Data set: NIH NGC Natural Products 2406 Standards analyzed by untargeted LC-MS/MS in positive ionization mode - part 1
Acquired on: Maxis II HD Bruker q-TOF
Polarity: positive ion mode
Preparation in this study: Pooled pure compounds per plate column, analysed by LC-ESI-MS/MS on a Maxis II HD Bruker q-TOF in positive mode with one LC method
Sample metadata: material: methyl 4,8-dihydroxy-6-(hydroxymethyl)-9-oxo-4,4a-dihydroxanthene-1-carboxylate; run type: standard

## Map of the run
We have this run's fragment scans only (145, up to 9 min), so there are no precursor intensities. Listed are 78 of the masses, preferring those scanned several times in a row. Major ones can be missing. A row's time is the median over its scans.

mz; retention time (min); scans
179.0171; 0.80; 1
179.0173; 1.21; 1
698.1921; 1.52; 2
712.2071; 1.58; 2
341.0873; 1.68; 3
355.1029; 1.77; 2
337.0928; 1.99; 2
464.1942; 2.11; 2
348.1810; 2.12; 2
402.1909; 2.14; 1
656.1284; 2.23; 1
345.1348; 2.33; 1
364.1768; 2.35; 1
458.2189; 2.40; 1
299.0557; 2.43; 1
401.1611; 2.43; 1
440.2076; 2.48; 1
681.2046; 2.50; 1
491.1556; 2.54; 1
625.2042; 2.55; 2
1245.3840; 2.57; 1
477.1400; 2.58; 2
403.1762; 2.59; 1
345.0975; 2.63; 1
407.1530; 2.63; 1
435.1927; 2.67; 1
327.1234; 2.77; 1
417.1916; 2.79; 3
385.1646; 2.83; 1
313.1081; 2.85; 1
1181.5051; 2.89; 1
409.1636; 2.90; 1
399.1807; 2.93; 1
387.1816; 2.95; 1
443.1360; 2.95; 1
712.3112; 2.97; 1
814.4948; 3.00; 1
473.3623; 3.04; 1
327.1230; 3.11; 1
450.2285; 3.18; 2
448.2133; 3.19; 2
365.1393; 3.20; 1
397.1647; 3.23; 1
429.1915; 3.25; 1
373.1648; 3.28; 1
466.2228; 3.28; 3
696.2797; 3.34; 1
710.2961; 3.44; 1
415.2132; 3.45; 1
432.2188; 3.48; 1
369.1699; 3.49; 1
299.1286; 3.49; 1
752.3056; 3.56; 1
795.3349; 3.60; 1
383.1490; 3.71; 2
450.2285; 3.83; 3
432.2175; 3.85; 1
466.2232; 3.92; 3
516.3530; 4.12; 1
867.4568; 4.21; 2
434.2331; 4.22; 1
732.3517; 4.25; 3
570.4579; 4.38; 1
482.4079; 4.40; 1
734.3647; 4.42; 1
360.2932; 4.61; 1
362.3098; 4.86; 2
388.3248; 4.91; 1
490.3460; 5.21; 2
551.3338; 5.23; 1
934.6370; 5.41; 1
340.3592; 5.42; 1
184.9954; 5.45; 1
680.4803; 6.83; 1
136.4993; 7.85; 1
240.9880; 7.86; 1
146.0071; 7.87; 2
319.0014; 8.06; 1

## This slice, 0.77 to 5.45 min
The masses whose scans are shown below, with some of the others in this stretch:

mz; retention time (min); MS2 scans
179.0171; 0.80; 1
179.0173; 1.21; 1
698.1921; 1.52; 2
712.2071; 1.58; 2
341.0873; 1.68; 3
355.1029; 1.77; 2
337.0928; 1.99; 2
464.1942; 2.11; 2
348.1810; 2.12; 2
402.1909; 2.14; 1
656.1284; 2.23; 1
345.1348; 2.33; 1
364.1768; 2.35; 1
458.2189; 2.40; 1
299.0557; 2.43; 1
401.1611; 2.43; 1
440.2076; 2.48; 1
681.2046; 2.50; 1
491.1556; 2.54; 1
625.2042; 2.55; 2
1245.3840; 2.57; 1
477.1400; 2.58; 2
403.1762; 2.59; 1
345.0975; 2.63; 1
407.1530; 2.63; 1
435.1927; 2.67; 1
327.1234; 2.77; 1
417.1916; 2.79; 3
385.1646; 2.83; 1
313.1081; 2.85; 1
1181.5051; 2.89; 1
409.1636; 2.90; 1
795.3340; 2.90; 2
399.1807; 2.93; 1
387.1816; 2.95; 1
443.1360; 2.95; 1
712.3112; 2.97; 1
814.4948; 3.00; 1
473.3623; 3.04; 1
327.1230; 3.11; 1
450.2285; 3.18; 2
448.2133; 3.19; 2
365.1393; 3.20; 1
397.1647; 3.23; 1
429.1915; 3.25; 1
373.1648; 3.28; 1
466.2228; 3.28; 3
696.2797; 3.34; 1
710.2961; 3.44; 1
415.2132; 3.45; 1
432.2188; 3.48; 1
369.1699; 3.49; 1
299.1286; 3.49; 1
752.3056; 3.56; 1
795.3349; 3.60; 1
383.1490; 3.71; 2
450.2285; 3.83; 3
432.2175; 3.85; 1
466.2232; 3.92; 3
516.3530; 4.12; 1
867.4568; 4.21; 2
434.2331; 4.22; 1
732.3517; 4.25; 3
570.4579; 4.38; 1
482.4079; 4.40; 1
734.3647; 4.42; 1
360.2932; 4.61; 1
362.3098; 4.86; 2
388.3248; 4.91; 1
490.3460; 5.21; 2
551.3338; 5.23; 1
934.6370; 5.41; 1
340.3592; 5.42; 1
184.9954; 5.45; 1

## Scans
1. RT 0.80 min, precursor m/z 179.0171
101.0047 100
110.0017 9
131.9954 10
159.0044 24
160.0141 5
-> Tentative composition C4H12NaO2S2+. A better scan would help confirm this. Confidence 0.68.
Assigned peaks: m/z 101.0047 C2H6NaOS+ loss of C2H6OS

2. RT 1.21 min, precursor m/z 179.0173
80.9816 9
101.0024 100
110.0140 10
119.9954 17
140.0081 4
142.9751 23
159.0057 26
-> Tentative composition C4H12NaO2S2+. Confidence 0.64.
Assigned peaks: m/z 80.9816 CH5S2+ loss of C3H7NaO2; m/z 101.0024 C2H6NaOS+ loss of C2H6OS

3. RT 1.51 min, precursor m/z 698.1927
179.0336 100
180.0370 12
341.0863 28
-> Ion formula C30H36NO18+; adduct and structure open. Confidence 0.98.
Assigned peaks: m/z 179.0336 C9H7O4+; m/z 341.0863 C15H17O9+

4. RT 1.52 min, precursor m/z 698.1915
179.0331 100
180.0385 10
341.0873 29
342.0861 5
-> Ion formula C30H36NO18+; adduct and structure open. Confidence 0.98.
Assigned peaks: m/z 179.0331 C9H7O4+; m/z 341.0873 C15H17O9+; m/z 342.0861 C14H16NO9+

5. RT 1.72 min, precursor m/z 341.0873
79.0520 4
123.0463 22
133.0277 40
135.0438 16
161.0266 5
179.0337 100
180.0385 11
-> Likely Esculin, O=c1ccc2cc(OC3OC(CO)C(O)C(O)C3O)c(O)cc2o1 or a close isomer (C15H16O9, [M+H]+). Confidence 0.76. Likely class: Coumarins and derivatives.
Assigned peaks: m/z 133.0277 C8H5O2+; m/z 135.0438 C8H7O2+; m/z 179.0337 C9H7O4+

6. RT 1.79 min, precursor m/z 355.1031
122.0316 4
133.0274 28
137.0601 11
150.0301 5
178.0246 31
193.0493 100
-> [M+H]+ of C16H18O9; a weak lead is Scopolin, COc1cc2ccc(=O)oc2cc1OC1OC(CO)C(O)C(O)C1O or something close to it. Confidence 0.61. Likely class: Coumarins and derivatives.
Assigned peaks: m/z 133.0274 C8H5O2+; m/z 137.0601 C8H9O2+; m/z 193.0493 C10H9O4+

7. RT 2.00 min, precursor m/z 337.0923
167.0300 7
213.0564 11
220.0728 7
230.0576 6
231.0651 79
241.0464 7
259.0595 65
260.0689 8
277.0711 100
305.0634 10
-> Ion formula C16H17O8+; adduct and structure open. Confidence 0.99. Likely class: Benzopyrans.
Assigned peaks: m/z 213.0564 C13H9O3+; m/z 231.0651 C13H11O4+; m/z 259.0595 C14H11O5+ loss of C2H6O3; m/z 277.0711 C14H13O6+ loss of C2H4O2; m/z 305.0634 C15H13O7+ loss of CH4O

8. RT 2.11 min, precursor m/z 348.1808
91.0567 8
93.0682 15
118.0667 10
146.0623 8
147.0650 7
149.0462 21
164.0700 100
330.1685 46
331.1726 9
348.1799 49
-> Tentative composition C19H26NO5+. Confidence 0.54.
Assigned peaks: m/z 93.0682 C7H9+; m/z 118.0667 C8H8N+; m/z 147.0650 C6H11O4+; m/z 149.0462 C5H9O5+; m/z 164.0700 C9H10NO2+; m/z 330.1685 C19H24NO4+ loss of H2O; m/z 348.1799 C19H26NO5+ (precursor)
Chance of each structure for C19H25NO5 [M+H]+: Cc1cc(COC(=O)C2(C)CCC=CC(O)CC2)c([N+](=O)[O-])cc1C 20%; other 80%

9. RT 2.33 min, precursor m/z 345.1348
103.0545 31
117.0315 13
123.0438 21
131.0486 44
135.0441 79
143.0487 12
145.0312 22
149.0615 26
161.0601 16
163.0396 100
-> Ion C19H21O6+, likely [M+H]+ of C19H20O6; structure open. Confidence 0.94. Likely class: Diarylheptanoids.
Assigned peaks: m/z 103.0545 C8H7+; m/z 123.0438 C7H7O2+; m/z 131.0486 C9H7O+; m/z 135.0441 C8H7O2+; m/z 143.0487 C10H7O+; m/z 149.0615 C9H9O2+; m/z 161.0601 C10H9O2+; m/z 163.0396 C9H7O3+
Chance of each structure for C19H20O6 [M+H]+: 1,7-bis(3,4-dihydroxyphenyl)-5-hydroxyhept-1-en-3-one, O=C(C=Cc1ccc(O)c(O)c1)CC(O)CCc1ccc(O)c(O)c1 (in silico) 18%; other 82%

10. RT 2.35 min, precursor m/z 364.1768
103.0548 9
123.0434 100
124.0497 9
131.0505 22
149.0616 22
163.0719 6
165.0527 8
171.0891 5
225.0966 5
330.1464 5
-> Ion C19H26NO6+, likely [M+NH4]+ of C19H22O6; structure open. Confidence 0.92. Likely class: Diarylheptanoids.
Assigned peaks: m/z 103.0548 C8H7+; m/z 123.0434 C7H7O2+; m/z 131.0505 C9H7O+; m/z 149.0616 C9H9O2+

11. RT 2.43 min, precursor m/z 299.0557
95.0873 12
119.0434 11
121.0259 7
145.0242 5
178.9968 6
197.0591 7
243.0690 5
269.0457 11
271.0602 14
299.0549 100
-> Tentative composition C16H11O6+.

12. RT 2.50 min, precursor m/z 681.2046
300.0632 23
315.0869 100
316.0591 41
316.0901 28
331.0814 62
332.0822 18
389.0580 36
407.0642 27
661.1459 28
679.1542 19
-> Tentative composition C31H37O17+. Confidence 0.52.
Assigned peaks: m/z 315.0869 C17H15O6+; m/z 331.0814 C17H15O7+; m/z 389.0580 C11H17O15+

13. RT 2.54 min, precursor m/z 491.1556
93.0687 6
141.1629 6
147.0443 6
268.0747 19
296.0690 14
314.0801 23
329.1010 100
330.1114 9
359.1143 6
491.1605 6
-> Ion C24H27O11+, likely [M+H]+ of C24H26O11; structure open. Confidence 0.77.
Assigned peaks: m/z 93.0687 C7H9+; m/z 147.0443 C9H7O2+; m/z 329.1010 C18H17O6+; m/z 359.1143 C19H19O7+; m/z 491.1605 C24H27O11+ (precursor)
Chance of each structure for C24H26O11 [M+H]+: COc1cc2oc(-c3ccc(C)cc3)c(OC3OC(CO)C(O)C(O)C3O)c(=O)c2c(O)c1OC 20%; COc1cccc(OC2OC(CO)C(O)C(O)C2O)c1-c1cc(=O)c2ccc(OC)c(OC)c2o1 11%; COc1ccccc1-c1cc(=O)c2c(OC3OC(CO)C(O)C(O)C3O)cc(OC)c(OC)c2o1 9%; COc1ccc(-c2cc(=O)c3c(OC4OC(CO)C(O)C(O)C4O)c(OC)c(OC)cc3o2)cc1 5%; 4',5,6-Trimethylscutellarein 7-glucoside, COc1ccc(-c2cc(=O)c3c(OC)c(OC)c(OC4OC(CO)C(O)C(O)C4O)cc3o2)cc1 5%; other 50%

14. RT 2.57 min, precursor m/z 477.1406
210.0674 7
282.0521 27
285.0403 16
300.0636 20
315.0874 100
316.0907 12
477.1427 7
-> [M+H]+ of C23H24O11: linaroside, COc1ccc(-c2cc(=O)c3c(O)c(OC)c(OC4OC(CO)C(O)C(O)C4O)cc3o2)cc1, or an isomer much like it. Confidence 0.97. Likely class: Flavonoids.
Assigned peaks: m/z 285.0403 C15H9O6+; m/z 315.0874 C17H15O6+; m/z 477.1427 C23H25O11+ (precursor)

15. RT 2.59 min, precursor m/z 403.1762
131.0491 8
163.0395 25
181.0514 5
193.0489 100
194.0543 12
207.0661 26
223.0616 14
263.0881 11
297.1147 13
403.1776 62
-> Ion C22H27O7+, likely [M+H]+ of C22H26O7; structure open. Confidence 0.97. Likely class: Flavonoids.
Assigned peaks: m/z 131.0491 C9H7O+; m/z 163.0395 C9H7O3+; m/z 181.0514 C9H9O4+; m/z 193.0489 C10H9O4+; m/z 207.0661 C11H11O4+; m/z 223.0616 C11H11O5+; m/z 297.1147 C18H17O4+; m/z 403.1776 C22H27O7+ (precursor)
Chance of each structure for C22H26O7 [M+H]+: COc1cc(OC)c2c(c1CC(O)C(C)(O)CO)OC(c1ccccc1)CC2=O (in silico) 14%; other 86%

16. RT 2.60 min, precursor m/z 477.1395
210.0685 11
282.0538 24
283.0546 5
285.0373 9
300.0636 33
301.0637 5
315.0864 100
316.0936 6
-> [M+H]+ of C23H24O11: linaroside, COc1ccc(-c2cc(=O)c3c(O)c(OC)c(OC4OC(CO)C(O)C(O)C4O)cc3o2)cc1, or an isomer much like it. Confidence 0.95. Likely class: Flavonoids.
Assigned peaks: m/z 285.0373 C15H9O6+; m/z 315.0864 C17H15O6+

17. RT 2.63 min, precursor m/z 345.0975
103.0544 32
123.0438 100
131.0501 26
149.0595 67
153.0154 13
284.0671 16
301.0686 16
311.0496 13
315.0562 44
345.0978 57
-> Tentative composition C18H17O7+. Confidence 0.66.
Assigned peaks: m/z 103.0544 C8H7+; m/z 123.0438 C7H7O2+; m/z 131.0501 C9H7O+; m/z 149.0595 C9H9O2+; m/z 301.0686 C16H13O6+ loss of C2H4O; m/z 345.0978 C18H17O7+ (precursor)

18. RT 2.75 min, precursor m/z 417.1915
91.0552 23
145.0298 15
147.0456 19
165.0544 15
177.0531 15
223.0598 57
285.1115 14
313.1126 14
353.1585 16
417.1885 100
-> Tentative composition C23H29O7+. Confidence 0.54.
Assigned peaks: m/z 91.0552 C7H7+; m/z 145.0298 C9H5O2+; m/z 147.0456 C9H7O2+; m/z 165.0544 C9H9O3+; m/z 177.0531 C10H9O3+; m/z 223.0598 C11H11O5+; m/z 285.1115 C17H17O4+; m/z 353.1585 C18H25O7+ loss of C5H4; m/z 417.1885 C23H29O7+ (precursor)

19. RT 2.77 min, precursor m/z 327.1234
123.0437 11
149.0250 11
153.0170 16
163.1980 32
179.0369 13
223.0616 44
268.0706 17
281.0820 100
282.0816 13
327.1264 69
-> Tentative composition C19H19O5+. Confidence 0.66.
Assigned peaks: m/z 123.0437 C7H7O2+; m/z 149.0250 C8H5O3+; m/z 153.0170 C7H5O4+; m/z 223.0616 C11H11O5+; m/z 281.0820 C17H13O4+ loss of C2H6O; m/z 327.1264 C19H19O5+ (precursor)
Chance of each structure for C19H18O5 [M+H]+: Egonol, COc1cc(CCCO)cc2cc(-c3ccc4c(c3)OCO4)oc12 22%; CCOC(=O)c1c(-c2ccc(OC)cc2)oc2ccc(OC)cc12 5%; CCOC(=O)c1c(C)oc2c(-c3ccc(OC)cc3)cc(O)cc12 3%; other 70%

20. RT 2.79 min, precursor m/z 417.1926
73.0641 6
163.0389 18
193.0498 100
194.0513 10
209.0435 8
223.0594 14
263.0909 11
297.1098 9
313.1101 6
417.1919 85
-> Ion formula C23H29O7+; adduct and structure open. Confidence 0.96.
Assigned peaks: m/z 73.0641 C4H9O+; m/z 163.0389 C9H7O3+; m/z 193.0498 C10H9O4+; m/z 209.0435 C10H9O5+; m/z 223.0594 C11H11O5+; m/z 263.0909 C14H15O5+; m/z 297.1098 C18H17O4+; m/z 313.1101 C18H17O5+; m/z 417.1919 C23H29O7+ (precursor)

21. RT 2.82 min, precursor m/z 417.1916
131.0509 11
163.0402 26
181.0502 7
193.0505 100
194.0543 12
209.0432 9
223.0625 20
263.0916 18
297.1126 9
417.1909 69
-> Ion formula C23H29O7+; adduct and structure open. Confidence 0.96.
Assigned peaks: m/z 131.0509 C9H7O+; m/z 163.0402 C9H7O3+; m/z 181.0502 C9H9O4+; m/z 193.0505 C10H9O4+; m/z 209.0432 C10H9O5+; m/z 223.0625 C11H11O5+; m/z 263.0916 C14H15O5+; m/z 297.1126 C18H17O4+; m/z 417.1909 C23H29O7+ (precursor)

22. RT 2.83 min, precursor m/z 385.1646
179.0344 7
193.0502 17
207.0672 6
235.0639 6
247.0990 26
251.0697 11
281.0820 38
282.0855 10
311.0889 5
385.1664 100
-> Tentative composition C22H25O6+. Confidence 0.56.
Assigned peaks: m/z 179.0344 C9H7O4+; m/z 193.0502 C10H9O4+; m/z 207.0672 C11H11O4+; m/z 247.0990 C14H15O4+; m/z 251.0697 C16H11O3+; m/z 281.0820 C17H13O4+; m/z 311.0889 C18H15O5+ loss of C4H10O; m/z 385.1664 C22H25O6+ (precursor)

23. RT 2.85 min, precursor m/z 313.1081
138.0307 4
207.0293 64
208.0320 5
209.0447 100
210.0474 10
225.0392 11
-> Ion C18H17O5+, likely [M+H]+ of C18H16O5; structure open. Confidence 0.72.
Assigned peaks: m/z 207.0293 C10H7O5+; m/z 209.0447 C10H9O5+
Chance of each structure for C18H16O5 [M+H]+: 6-formyl-8-methyl-7-O-methylpinocembrin, COc1c(C)c2c(c(O)c1C=O)C(=O)CC(c1ccccc1)O2 10%; 5,7-Dimethoxy-8-formylflavanone, COc1cc(OC)c2c(c1C=O)OC(c1ccccc1)CC2=O 8%; Desmosflavanone II, COc1c(C)c(O)c(C=O)c2c1C(=O)CC(c1ccccc1)O2 8%; 8-formyl-5-hydroxy-7-methoxy-6-methylflavanone, COc1c(C)c(O)c2c(c1C=O)OC(c1ccccc1)CC2=O 6%; other 68%

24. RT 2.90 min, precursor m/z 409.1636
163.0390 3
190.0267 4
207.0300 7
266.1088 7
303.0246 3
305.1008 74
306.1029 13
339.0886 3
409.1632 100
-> [M+Na]+ of C22H26O6; a weak lead is COc1cc(OC)c2c(c1CC(O)C(C)(C)O)OC(c1ccccc1)CC2=O or something close to it. Confidence 0.58.
Assigned peaks: m/z 163.0390 C9H7O3+; m/z 207.0300 C10H7O5+; m/z 409.1632 C22H26NaO6+ (precursor)
Chance of each structure for C22H26O6 [M+Na]+: COc1cc(OC)c2c(c1CC(O)C(C)(C)O)OC(c1ccccc1)CC2=O 41%; other 59%

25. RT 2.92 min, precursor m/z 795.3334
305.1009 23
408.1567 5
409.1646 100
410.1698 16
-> Comes out with scan 24, and together they fit one molecule, C22H26O6, as [M+Na]+ there and [2M+Na]+ here. [2M+Na]+ of C22H26O6; a weak lead is COc1cc(OC)c2c(c1CC(O)C(C)(C)O)OC(c1ccccc1)CC2=O or something close to it. This ion alone may not settle the call. Confidence 0.54.

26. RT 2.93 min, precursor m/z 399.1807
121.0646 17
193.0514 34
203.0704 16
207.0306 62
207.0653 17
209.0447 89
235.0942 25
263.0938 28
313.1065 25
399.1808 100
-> Tentative composition C23H27O6+. Confidence 0.80.
Assigned peaks: m/z 121.0646 C8H9O+; m/z 193.0514 C10H9O4+; m/z 203.0704 C12H11O3+; m/z 207.0306 C10H7O5+; m/z 207.0653 C11H11O4+; m/z 209.0447 C10H9O5+; m/z 235.0942 C13H15O4+; m/z 263.0938 C14H15O5+; m/z 313.1065 C18H17O5+ loss of C5H10O; m/z 399.1808 C23H27O6+ (precursor)

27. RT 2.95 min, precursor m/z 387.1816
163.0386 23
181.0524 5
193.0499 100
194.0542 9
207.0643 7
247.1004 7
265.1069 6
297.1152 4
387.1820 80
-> Elutes with scan 24, and together they fit one molecule, C22H26O6, as [M+Na]+ there and [M+H]+ here. So this ion is probably C22H27O6+.
Assigned peaks: m/z 163.0386 C9H7O3+; m/z 193.0499 C10H9O4+; m/z 207.0643 C11H11O4+; m/z 265.1069 C14H17O5+; m/z 297.1152 C18H17O4+ loss of C4H10O2; m/z 387.1820 C22H27O6+ (precursor)
Chance of each structure for C22H26O6 [M+H]+: COc1cc(OC)c2c(c1CC(O)C(C)(C)O)OC(c1ccccc1)CC2=O 42%; other 58%

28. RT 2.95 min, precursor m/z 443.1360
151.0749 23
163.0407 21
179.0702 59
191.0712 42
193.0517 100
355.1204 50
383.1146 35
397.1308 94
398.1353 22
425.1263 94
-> Tentative composition C23H23O9+. Confidence 0.77.
Assigned peaks: m/z 151.0749 C9H11O2+; m/z 163.0407 C9H7O3+; m/z 179.0702 C10H11O3+; m/z 191.0712 C11H11O3+; m/z 193.0517 C10H9O4+; m/z 355.1204 C20H19O6+ loss of C3H4O3; m/z 383.1146 C21H19O7+ loss of C2H4O2; m/z 397.1308 C22H21O7+ loss of CH2O2; m/z 425.1263 C23H21O8+ loss of H2O

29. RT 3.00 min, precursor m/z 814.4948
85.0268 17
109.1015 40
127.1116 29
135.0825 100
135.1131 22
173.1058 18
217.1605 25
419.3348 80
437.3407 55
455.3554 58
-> Tentative composition C42H72NO14+. Confidence 0.85.
Assigned peaks: m/z 85.0268 C4H5O2+; m/z 109.1015 C8H13+; m/z 127.1116 C8H15O+; m/z 217.1605 C15H21O+; m/z 437.3407 C30H45O2+; m/z 455.3554 C30H47O3+

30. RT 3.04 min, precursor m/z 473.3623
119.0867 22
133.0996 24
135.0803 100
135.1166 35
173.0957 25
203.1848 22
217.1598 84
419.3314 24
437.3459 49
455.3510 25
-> Ion formula C30H49O4+; adduct and structure open. Confidence 0.98.
Assigned peaks: m/z 119.0867 C9H11+; m/z 133.0996 C10H13+; m/z 135.0803 C9H11O+; m/z 135.1166 C10H15+; m/z 173.0957 C12H13O+; m/z 217.1598 C15H21O+; m/z 419.3314 C30H43O+ loss of 3 H2O; m/z 437.3459 C30H45O2+ loss of 2 H2O; m/z 455.3510 C30H47O3+ loss of H2O
Chance of each structure for C30H48O4 [M+H]+: Lucidumol A, CC(CCC(O)C(C)(C)O)C1CCC2(C)C3=C(CCC12C)C1(C)CCC(=O)C(C)(C)C1CC3=O 6%; Lycernuic ketone c, CC12CCC3C(C)(CO)C(O)CCC3(C)C1CCC1C(=CC(=O)C3C(C)(C)C(O)CCC13C)C2 5%; other 89%

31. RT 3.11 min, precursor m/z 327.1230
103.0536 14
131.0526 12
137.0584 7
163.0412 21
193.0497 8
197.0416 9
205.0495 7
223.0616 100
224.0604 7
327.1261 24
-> Ion C19H19O5+, likely [M+H]+ of C19H18O5; structure open. Confidence 0.82.
Assigned peaks: m/z 103.0536 C8H7+; m/z 137.0584 C8H9O2+; m/z 193.0497 C10H9O4+; m/z 205.0495 C11H9O4+; m/z 223.0616 C11H11O5+; m/z 327.1261 C19H19O5+ (precursor)
Chance of each structure for C19H18O5 [M+H]+: [3,5-dimethoxy-2-[(E)-3-phenylprop-2-enoyl]phenyl] acetate, COc1cc(OC)c(C(=O)C=Cc2ccccc2)c(OC(C)=O)c1 22%; other 78%

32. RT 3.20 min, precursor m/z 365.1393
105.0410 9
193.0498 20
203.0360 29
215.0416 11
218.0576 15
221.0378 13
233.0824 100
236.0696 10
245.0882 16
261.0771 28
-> Tentative composition C22H21O5+. A better scan would help confirm this. Confidence 0.77.
Assigned peaks: m/z 193.0498 C10H9O4+; m/z 203.0360 C11H7O4+; m/z 233.0824 C13H13O4+; m/z 261.0771 C14H13O5+

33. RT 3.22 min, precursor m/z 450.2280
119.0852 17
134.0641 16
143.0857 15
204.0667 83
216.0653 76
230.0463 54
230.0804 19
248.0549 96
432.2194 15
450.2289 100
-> Ion C27H32NO5+, likely [M+H]+ of C27H31NO5; structure open. Confidence 0.81.
Assigned peaks: m/z 119.0852 C9H11+; m/z 143.0857 C11H11+; m/z 204.0667 C11H10NO3+; m/z 216.0653 C12H10NO3+; m/z 230.0463 C12H8NO4+; m/z 230.0804 C13H12NO3+; m/z 248.0549 C12H10NO5+; m/z 432.2194 C27H30NO4+ loss of H2O; m/z 450.2289 C27H32NO5+ (precursor)
Chance of each structure for C27H31NO5 [M+H]+: CC=CC1C(C(=O)c2c(O)c(-c3ccc(O)cc3)c[nH]c2=O)C=C(C)C2CCC(CO)CC21 3%; CC=CC1C2CC(C)CCC2C(C)(O)C2Oc3[nH]cc(-c4ccc(O)cc4)c(=O)c3C(=O)C12 3%; Campyridone D, CC=CC1C2CC(C)CCC2C(C)(O)C2Oc3c(-c4ccc(O)cc4)cnc(O)c3C(=O)C12 3%; Hydroxyl-ilicicolin H, CC1=CC(C(=O)c2c(O)c(-c3ccc(O)cc3)c[nH]c2=O)C(C=CCO)C2CC(C)CCC12 3%; other 88%

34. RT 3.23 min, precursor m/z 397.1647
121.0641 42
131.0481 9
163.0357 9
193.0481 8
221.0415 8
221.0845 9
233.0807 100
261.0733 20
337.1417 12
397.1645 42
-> Tentative composition C23H25O6+. A better scan would help confirm this. Confidence 0.81.
Assigned peaks: m/z 121.0641 C8H9O+; m/z 131.0481 C9H7O+; m/z 193.0481 C10H9O4+; m/z 233.0807 C13H13O4+; m/z 261.0733 C14H13O5+; m/z 337.1417 C21H21O4+ loss of C2H4O2; m/z 397.1645 C23H25O6+ (precursor)

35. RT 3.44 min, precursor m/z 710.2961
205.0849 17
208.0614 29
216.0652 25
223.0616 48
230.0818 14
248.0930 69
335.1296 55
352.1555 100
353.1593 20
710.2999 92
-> Tentative composition C42H40N5O6+. This ion alone may not settle the call. Confidence 0.55.
Assigned peaks: m/z 205.0849 C12H13O3+; m/z 216.0652 C12H10NO3+; m/z 230.0818 C13H12NO3+; m/z 710.2999 C42H40N5O6+ (precursor)

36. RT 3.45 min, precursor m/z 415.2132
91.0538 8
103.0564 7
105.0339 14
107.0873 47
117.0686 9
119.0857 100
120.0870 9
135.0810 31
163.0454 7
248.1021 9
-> [M+Na]+ of C22H32O6; a weak lead is CC(=O)OCC(=CC(=O)O)CCC1C(C=O)=CC(O)C2C(C)(C)CCCC12C or something close to it. Confidence 0.59. Likely class: Prenol lipids.
Assigned peaks: m/z 91.0538 C7H7+; m/z 105.0339 C7H5O+; m/z 107.0873 C8H11+; m/z 119.0857 C9H11+; m/z 135.0810 C9H11O+
Chance of each structure for C22H32O6 [M+Na]+: CC(=O)OCC(=CC(=O)O)CCC1C(C=O)=CC(O)C2C(C)(C)CCCC12C 47%; other 53%

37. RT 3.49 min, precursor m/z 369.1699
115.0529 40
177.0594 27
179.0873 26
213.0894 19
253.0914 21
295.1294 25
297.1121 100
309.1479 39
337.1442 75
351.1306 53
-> Ion formula C22H25O5+; adduct and structure open. Confidence 0.99. Likely class: Flavonoids.
Assigned peaks: m/z 115.0529 C9H7+; m/z 179.0873 C14H11+; m/z 213.0894 C14H13O2+; m/z 295.1294 C19H19O3+ loss of C3H6O2; m/z 297.1121 C18H17O4+ loss of C4H8O; m/z 309.1479 C20H21O3+ loss of C2H4O2; m/z 337.1442 C21H21O4+ loss of CH4O

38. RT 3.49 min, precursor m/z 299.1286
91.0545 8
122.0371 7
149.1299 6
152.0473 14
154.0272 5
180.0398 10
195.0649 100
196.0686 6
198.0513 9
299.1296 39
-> Ion C18H19O4+, likely [M+H]+ of C18H18O4; structure open. Confidence 0.86. Likely class: Linear 1,3-diarylpropanoids.
Assigned peaks: m/z 91.0545 C7H7+; m/z 195.0649 C10H11O4+; m/z 299.1296 C18H19O4+ (precursor)
Chance of each structure for C18H18O4 [M+H]+: 3-phenyl-1-(2,4,6-trimethoxyphenyl)prop-2-en-1-one, COc1cc(OC)c(C(=O)C=Cc2ccccc2)c(OC)c1 5%; aurentiacin, COc1cc(OC)c(C(=O)C=Cc2ccccc2)c(O)c1C 5%; other 90%

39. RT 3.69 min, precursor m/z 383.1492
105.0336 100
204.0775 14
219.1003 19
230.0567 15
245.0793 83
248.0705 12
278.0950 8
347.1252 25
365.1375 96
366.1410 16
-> Tentative composition C22H23O6+. Confidence 0.54.
Assigned peaks: m/z 105.0336 C7H5O+; m/z 219.1003 C13H15O3+; m/z 245.0793 C14H13O4+; m/z 347.1252 C22H19O4+ loss of 2 H2O; m/z 365.1375 C22H21O5+ loss of H2O

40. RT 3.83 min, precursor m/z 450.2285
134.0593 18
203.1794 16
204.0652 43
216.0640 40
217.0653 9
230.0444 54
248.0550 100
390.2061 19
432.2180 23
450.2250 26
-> Ion C27H32NO5+, likely [M+H]+ of C27H31NO5; structure open. Confidence 0.82.
Assigned peaks: m/z 134.0593 C8H8NO+; m/z 203.1794 C15H23+; m/z 204.0652 C11H10NO3+; m/z 216.0640 C12H10NO3+; m/z 230.0444 C12H8NO4+; m/z 248.0550 C12H10NO5+; m/z 390.2061 C25H28NO3+ loss of C2H4O2; m/z 432.2180 C27H30NO4+ loss of H2O; m/z 450.2250 C27H32NO5+ (precursor)
Chance of each structure for C27H31NO5 [M+H]+: CC=CC1C(C(=O)c2c(O)c(-c3ccc(O)cc3)c[nH]c2=O)C=C(C)C2CCC(CO)CC21 3%; CC=CC1C2CC(C)CCC2C(C)(O)C2Oc3[nH]cc(-c4ccc(O)cc4)c(=O)c3C(=O)C12 3%; Campyridone D, CC=CC1C2CC(C)CCC2C(C)(O)C2Oc3c(-c4ccc(O)cc4)cnc(O)c3C(=O)C12 3%; Hydroxyl-ilicicolin H, CC1=CC(C(=O)c2c(O)c(-c3ccc(O)cc3)c[nH]c2=O)C(C=CCO)C2CC(C)CCC12 3%; other 88%

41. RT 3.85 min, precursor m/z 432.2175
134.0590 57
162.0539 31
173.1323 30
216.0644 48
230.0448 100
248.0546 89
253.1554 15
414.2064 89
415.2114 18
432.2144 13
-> Comes out with scan 40, and the two masses fit one molecule, C27H31NO5, as [M+H]+ there and [M+H-H2O]+ here. So this ion is probably C27H30NO4+.
Assigned peaks: m/z 134.0590 C8H8NO+; m/z 162.0539 C9H8NO2+; m/z 173.1323 C13H17+; m/z 216.0644 C12H10NO3+; m/z 230.0448 C12H8NO4+; m/z 414.2064 C27H28NO3+ loss of H2O; m/z 432.2144 C27H30NO4+ (precursor)

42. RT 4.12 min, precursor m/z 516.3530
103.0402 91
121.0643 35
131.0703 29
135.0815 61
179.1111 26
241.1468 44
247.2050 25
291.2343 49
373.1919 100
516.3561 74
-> Ion formula C27H50NO8+; adduct and structure open. Confidence 0.98.
Assigned peaks: m/z 103.0402 C4H7O3+; m/z 121.0643 C8H9O+; m/z 131.0703 C6H11O3+; m/z 135.0815 C9H11O+; m/z 247.2050 C17H27O+; m/z 291.2343 C19H31O2+; m/z 516.3561 C27H50NO8+ (precursor)

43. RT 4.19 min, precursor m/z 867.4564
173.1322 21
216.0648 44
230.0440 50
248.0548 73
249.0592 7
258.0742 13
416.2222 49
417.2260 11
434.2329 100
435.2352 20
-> Tentative composition C54H63N2O8+. This ion alone may not settle the call. Confidence 0.81.
Assigned peaks: m/z 173.1322 C13H17+; m/z 216.0648 C12H10NO3+; m/z 230.0440 C12H8NO4+; m/z 248.0548 C12H10NO5+; m/z 258.0742 C14H12NO4+; m/z 416.2222 C27H30NO3+; m/z 434.2329 C27H32NO4+

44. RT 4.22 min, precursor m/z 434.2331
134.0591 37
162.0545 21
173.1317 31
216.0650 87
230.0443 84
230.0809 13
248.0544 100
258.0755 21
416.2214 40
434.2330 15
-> Ion C27H32NO4+, likely [M+H]+ of C27H31NO4; structure open. Confidence 0.88.
Assigned peaks: m/z 134.0591 C8H8NO+; m/z 162.0545 C9H8NO2+; m/z 173.1317 C13H17+; m/z 216.0650 C12H10NO3+; m/z 230.0443 C12H8NO4+; m/z 230.0809 C13H12NO3+; m/z 258.0755 C14H12NO4+; m/z 416.2214 C27H30NO3+ loss of H2O; m/z 434.2330 C27H32NO4+ (precursor)
Chance of each structure for C27H31NO4 [M+H]+: Ilicicolin H, CC=CC1C(C(=O)c2c(O)ncc(-c3ccc(O)cc3)c2O)C=C(C)C2CCC(C)CC21 50%; CC1CCC2C(C=CC(C)C2(C)C=CC(=O)c2c(O)c(-c3ccc(O)cc3)c[nH]c2=O)C1 8%; other 42%

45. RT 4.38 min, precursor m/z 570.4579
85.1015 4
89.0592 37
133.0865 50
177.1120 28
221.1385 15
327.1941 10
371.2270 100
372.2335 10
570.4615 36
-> Ion C29H64NO9+, likely [M+NH4]+ of C29H60O9; structure open. Confidence 0.92.
Assigned peaks: m/z 85.1015 C6H13+; m/z 89.0592 C4H9O2+; m/z 133.0865 C6H13O3+; m/z 177.1120 C8H17O4+; m/z 221.1385 C10H21O5+; m/z 371.2270 C16H35O9+; m/z 570.4615 C29H64NO9+ (precursor)
Chance of each structure for C29H60O9 [M+NH4]+: CCCCCCCCCCCC(C)OCCOCCOCCOCCOCCOCCOCCOCCO 23%; CCCCCCCCCCCCCOCCOCCOCCOCCOCCOCCOCCOCCO 6%; CCCCCCC(CCCCCC)OCCOCCOCCOCCOCCOCCOCCOCCO (in silico) 3%; other 68%

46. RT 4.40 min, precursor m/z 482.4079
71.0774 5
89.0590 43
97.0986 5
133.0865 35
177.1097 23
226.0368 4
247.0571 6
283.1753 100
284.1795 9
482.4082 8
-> Ion C25H56NO7+, likely [M+NH4]+ of C25H52O7; structure open. Confidence 0.96. Likely class: Organooxygen compounds.
Assigned peaks: m/z 283.1753 C12H27O7+; m/z 482.4082 C25H56NO7+ (precursor)
Chance of each structure for C25H52O7 [M+NH4]+: CCCCCCCCCCCCCOCCOCCOCCOCCOCCOCCO 50%; other 50%

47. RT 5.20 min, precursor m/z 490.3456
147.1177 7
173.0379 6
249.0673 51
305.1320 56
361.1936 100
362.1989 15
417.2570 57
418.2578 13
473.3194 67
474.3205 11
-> Tentative composition C29H49NO3P+. Confidence 0.77. Likely class: Benzene and substituted derivatives. A better scan would help confirm this.
Assigned peaks: m/z 147.1177 C11H15+; m/z 305.1320 C17H22O3P+; m/z 361.1936 C21H30O3P+; m/z 417.2570 C25H38O3P+ loss of C4H11N; m/z 473.3194 C29H46O3P+ loss of NH3
Chance of each structure for C29H45O3P [M+NH4]+: bis(2,4-ditert-butylphenyl) methyl phosphite, COP(Oc1ccc(C(C)(C)C)cc1C(C)(C)C)Oc1ccc(C(C)(C)C)cc1C(C)(C)C 29%; CC(C)(C)c1ccc(OP(C)(=O)Oc2ccc(C(C)(C)C)cc2C(C)(C)C)c(C(C)(C)C)c1 8%; other 63%

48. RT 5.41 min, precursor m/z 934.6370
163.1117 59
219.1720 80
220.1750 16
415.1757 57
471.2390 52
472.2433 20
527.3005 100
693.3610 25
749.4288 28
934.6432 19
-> Likely CC(C)(C)c1cc(CCC(=O)OCC(CO)(COC(=O)CCc2cc(C(C)(C)C)c(O)c(C(C)(C)C)c2)COC(=O)CCc2cc(C(C)(C)C)c(O)c(C(C)(C)C)c2)cc(C(C)(C)C)c1O (C56H84O10, [M+NH4]+). Confidence 0.73.
Assigned peaks: m/z 163.1117 C11H15O+; m/z 219.1720 C15H23O+; m/z 415.1757 C23H27O7+; m/z 471.2390 C27H35O7+; m/z 527.3005 C31H43O7+; m/z 693.3610 C40H53O10+; m/z 749.4288 C44H61O10+; m/z 934.6432 C56H88NO10+ (precursor)
Chance of each structure for C56H84O10 [M+NH4]+: CC(C)(C)c1cc(CCC(=O)OCC(CO)(COC(=O)CCc2cc(C(C)(C)C)c(O)c(C(C)(C)C)c2)COC(=O)CCc2cc(C(C)(C)C)c(O)c(C(C)(C)C)c2)cc(C(C)(C)C)c1O 73%; other 27%

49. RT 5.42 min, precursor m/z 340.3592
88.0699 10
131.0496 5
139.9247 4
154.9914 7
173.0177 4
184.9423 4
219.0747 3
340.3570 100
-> Tentative composition C22H46NO+. A better scan would help confirm this.

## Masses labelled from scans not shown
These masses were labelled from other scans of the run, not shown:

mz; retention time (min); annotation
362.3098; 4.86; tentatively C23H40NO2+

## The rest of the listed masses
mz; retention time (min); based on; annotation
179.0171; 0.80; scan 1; tentatively C4H12NaO2S2+
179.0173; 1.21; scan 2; tentatively C4H12NaO2S2+
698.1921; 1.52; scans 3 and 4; C30H36NO18+
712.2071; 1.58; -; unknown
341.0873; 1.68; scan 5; likely Esculin or an isomer, C15H16O9 [M+H]+
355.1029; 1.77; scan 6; tentatively Scopolin or an isomer, C16H18O9 [M+H]+
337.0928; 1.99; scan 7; C16H17O8+
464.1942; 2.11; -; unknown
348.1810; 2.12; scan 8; tentatively C19H26NO5+
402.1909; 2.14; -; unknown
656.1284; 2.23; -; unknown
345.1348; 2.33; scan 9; probably C19H20O6 [M+H]+
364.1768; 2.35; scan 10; probably C19H22O6 [M+NH4]+
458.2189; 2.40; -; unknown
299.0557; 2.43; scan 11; tentatively C16H11O6+
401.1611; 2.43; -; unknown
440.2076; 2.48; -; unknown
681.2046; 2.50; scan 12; tentatively C31H37O17+
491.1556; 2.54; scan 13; probably C24H26O11 [M+H]+
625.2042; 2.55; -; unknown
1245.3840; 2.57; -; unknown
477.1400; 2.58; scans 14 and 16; linaroside or an isomer, C23H24O11 [M+H]+
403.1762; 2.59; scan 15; probably C22H26O7 [M+H]+
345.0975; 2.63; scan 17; tentatively C18H17O7+
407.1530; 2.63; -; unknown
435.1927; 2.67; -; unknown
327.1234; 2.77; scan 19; tentatively C19H19O5+
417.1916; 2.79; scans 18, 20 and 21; tentatively C23H29O7+
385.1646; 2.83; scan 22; tentatively C22H25O6+
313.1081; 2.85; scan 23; probably C18H16O5 [M+H]+
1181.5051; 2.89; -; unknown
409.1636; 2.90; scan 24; tentatively COc1cc(OC)c2c(c1CC(O)C(C)(C)O)OC(c1ccccc1)CC2=O or an isomer, C22H26O6 [M+Na]+
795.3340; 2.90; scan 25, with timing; probably [2M+Na]+ of the molecule that gives 409.1636 (C22H26O6)
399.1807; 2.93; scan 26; tentatively C23H27O6+
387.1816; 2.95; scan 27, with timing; probably [M+H]+ of the molecule that gives 409.1636 (C22H26O6)
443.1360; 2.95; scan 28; tentatively C23H23O9+
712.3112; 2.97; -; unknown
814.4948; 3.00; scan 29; tentatively C42H72NO14+
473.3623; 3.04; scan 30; C30H49O4+
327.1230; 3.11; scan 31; probably C19H18O5 [M+H]+
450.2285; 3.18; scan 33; probably C27H31NO5 [M+H]+
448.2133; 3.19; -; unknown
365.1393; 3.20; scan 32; tentatively C22H21O5+
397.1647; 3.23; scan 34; tentatively C23H25O6+
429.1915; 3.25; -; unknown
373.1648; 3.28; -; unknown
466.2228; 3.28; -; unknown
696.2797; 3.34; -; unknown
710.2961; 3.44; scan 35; tentatively C42H40N5O6+
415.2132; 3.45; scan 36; tentatively CC(=O)OCC(=CC(=O)O)CCC1C(C=O)=CC(O)C2C(C)(C)CCCC12C or an isomer, C22H32O6 [M+Na]+
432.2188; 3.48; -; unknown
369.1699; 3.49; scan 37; C22H25O5+
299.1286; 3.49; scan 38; probably C18H18O4 [M+H]+
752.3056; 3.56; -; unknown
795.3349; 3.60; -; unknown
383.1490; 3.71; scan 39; tentatively C22H23O6+
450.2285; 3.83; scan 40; probably C27H31NO5 [M+H]+
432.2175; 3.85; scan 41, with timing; probably [M+H-H2O]+ of the molecule that gives 450.2285 (C27H31NO5)
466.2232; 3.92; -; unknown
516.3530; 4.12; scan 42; C27H50NO8+
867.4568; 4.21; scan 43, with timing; probably [2M+H]+ of the molecule that gives 434.2331 (C27H31NO4)
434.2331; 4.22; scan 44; probably C27H31NO4 [M+H]+
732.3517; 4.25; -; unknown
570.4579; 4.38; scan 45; probably C29H60O9 [M+NH4]+
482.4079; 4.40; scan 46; probably C25H52O7 [M+NH4]+
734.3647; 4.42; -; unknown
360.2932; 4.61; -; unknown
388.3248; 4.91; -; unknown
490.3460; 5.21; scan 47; tentatively C29H49NO3P+
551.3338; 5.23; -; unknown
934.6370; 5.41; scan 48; likely CC(C)(C)c1cc(CCC(=O)OCC(CO)(COC(=O)CCc2cc(C(C)(C)C)c(O)c(C(C)(C)C)c2)COC(=O)CCc2cc(C(C)(C)C)c(O)c(C(C)(C)C)c2)cc(C(C)(C)C)c1O, C56H84O10 [M+NH4]+, usually a lab contaminant
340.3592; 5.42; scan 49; tentatively C22H46NO+
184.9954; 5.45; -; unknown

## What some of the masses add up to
- At 2.90 min, 3 masses probably come from one molecule, tentatively COc1cc(OC)c2c(c1CC(O)C(C)(C)O)OC(c1ccccc1)CC2=O or an isomer (C22H26O6): 409.1636 [M+Na]+, 387.1816 [M+H]+ and 795.3340 [2M+Na]+.
- At 3.83 min, 2 masses probably come from one molecule, C27H31NO5: 450.2285 [M+H]+ and 432.2175 [M+H-H2O]+.
- At 4.22 min, 2 masses probably come from one molecule, C27H31NO4: 434.2331 [M+H]+ and 867.4568 [2M+H]+.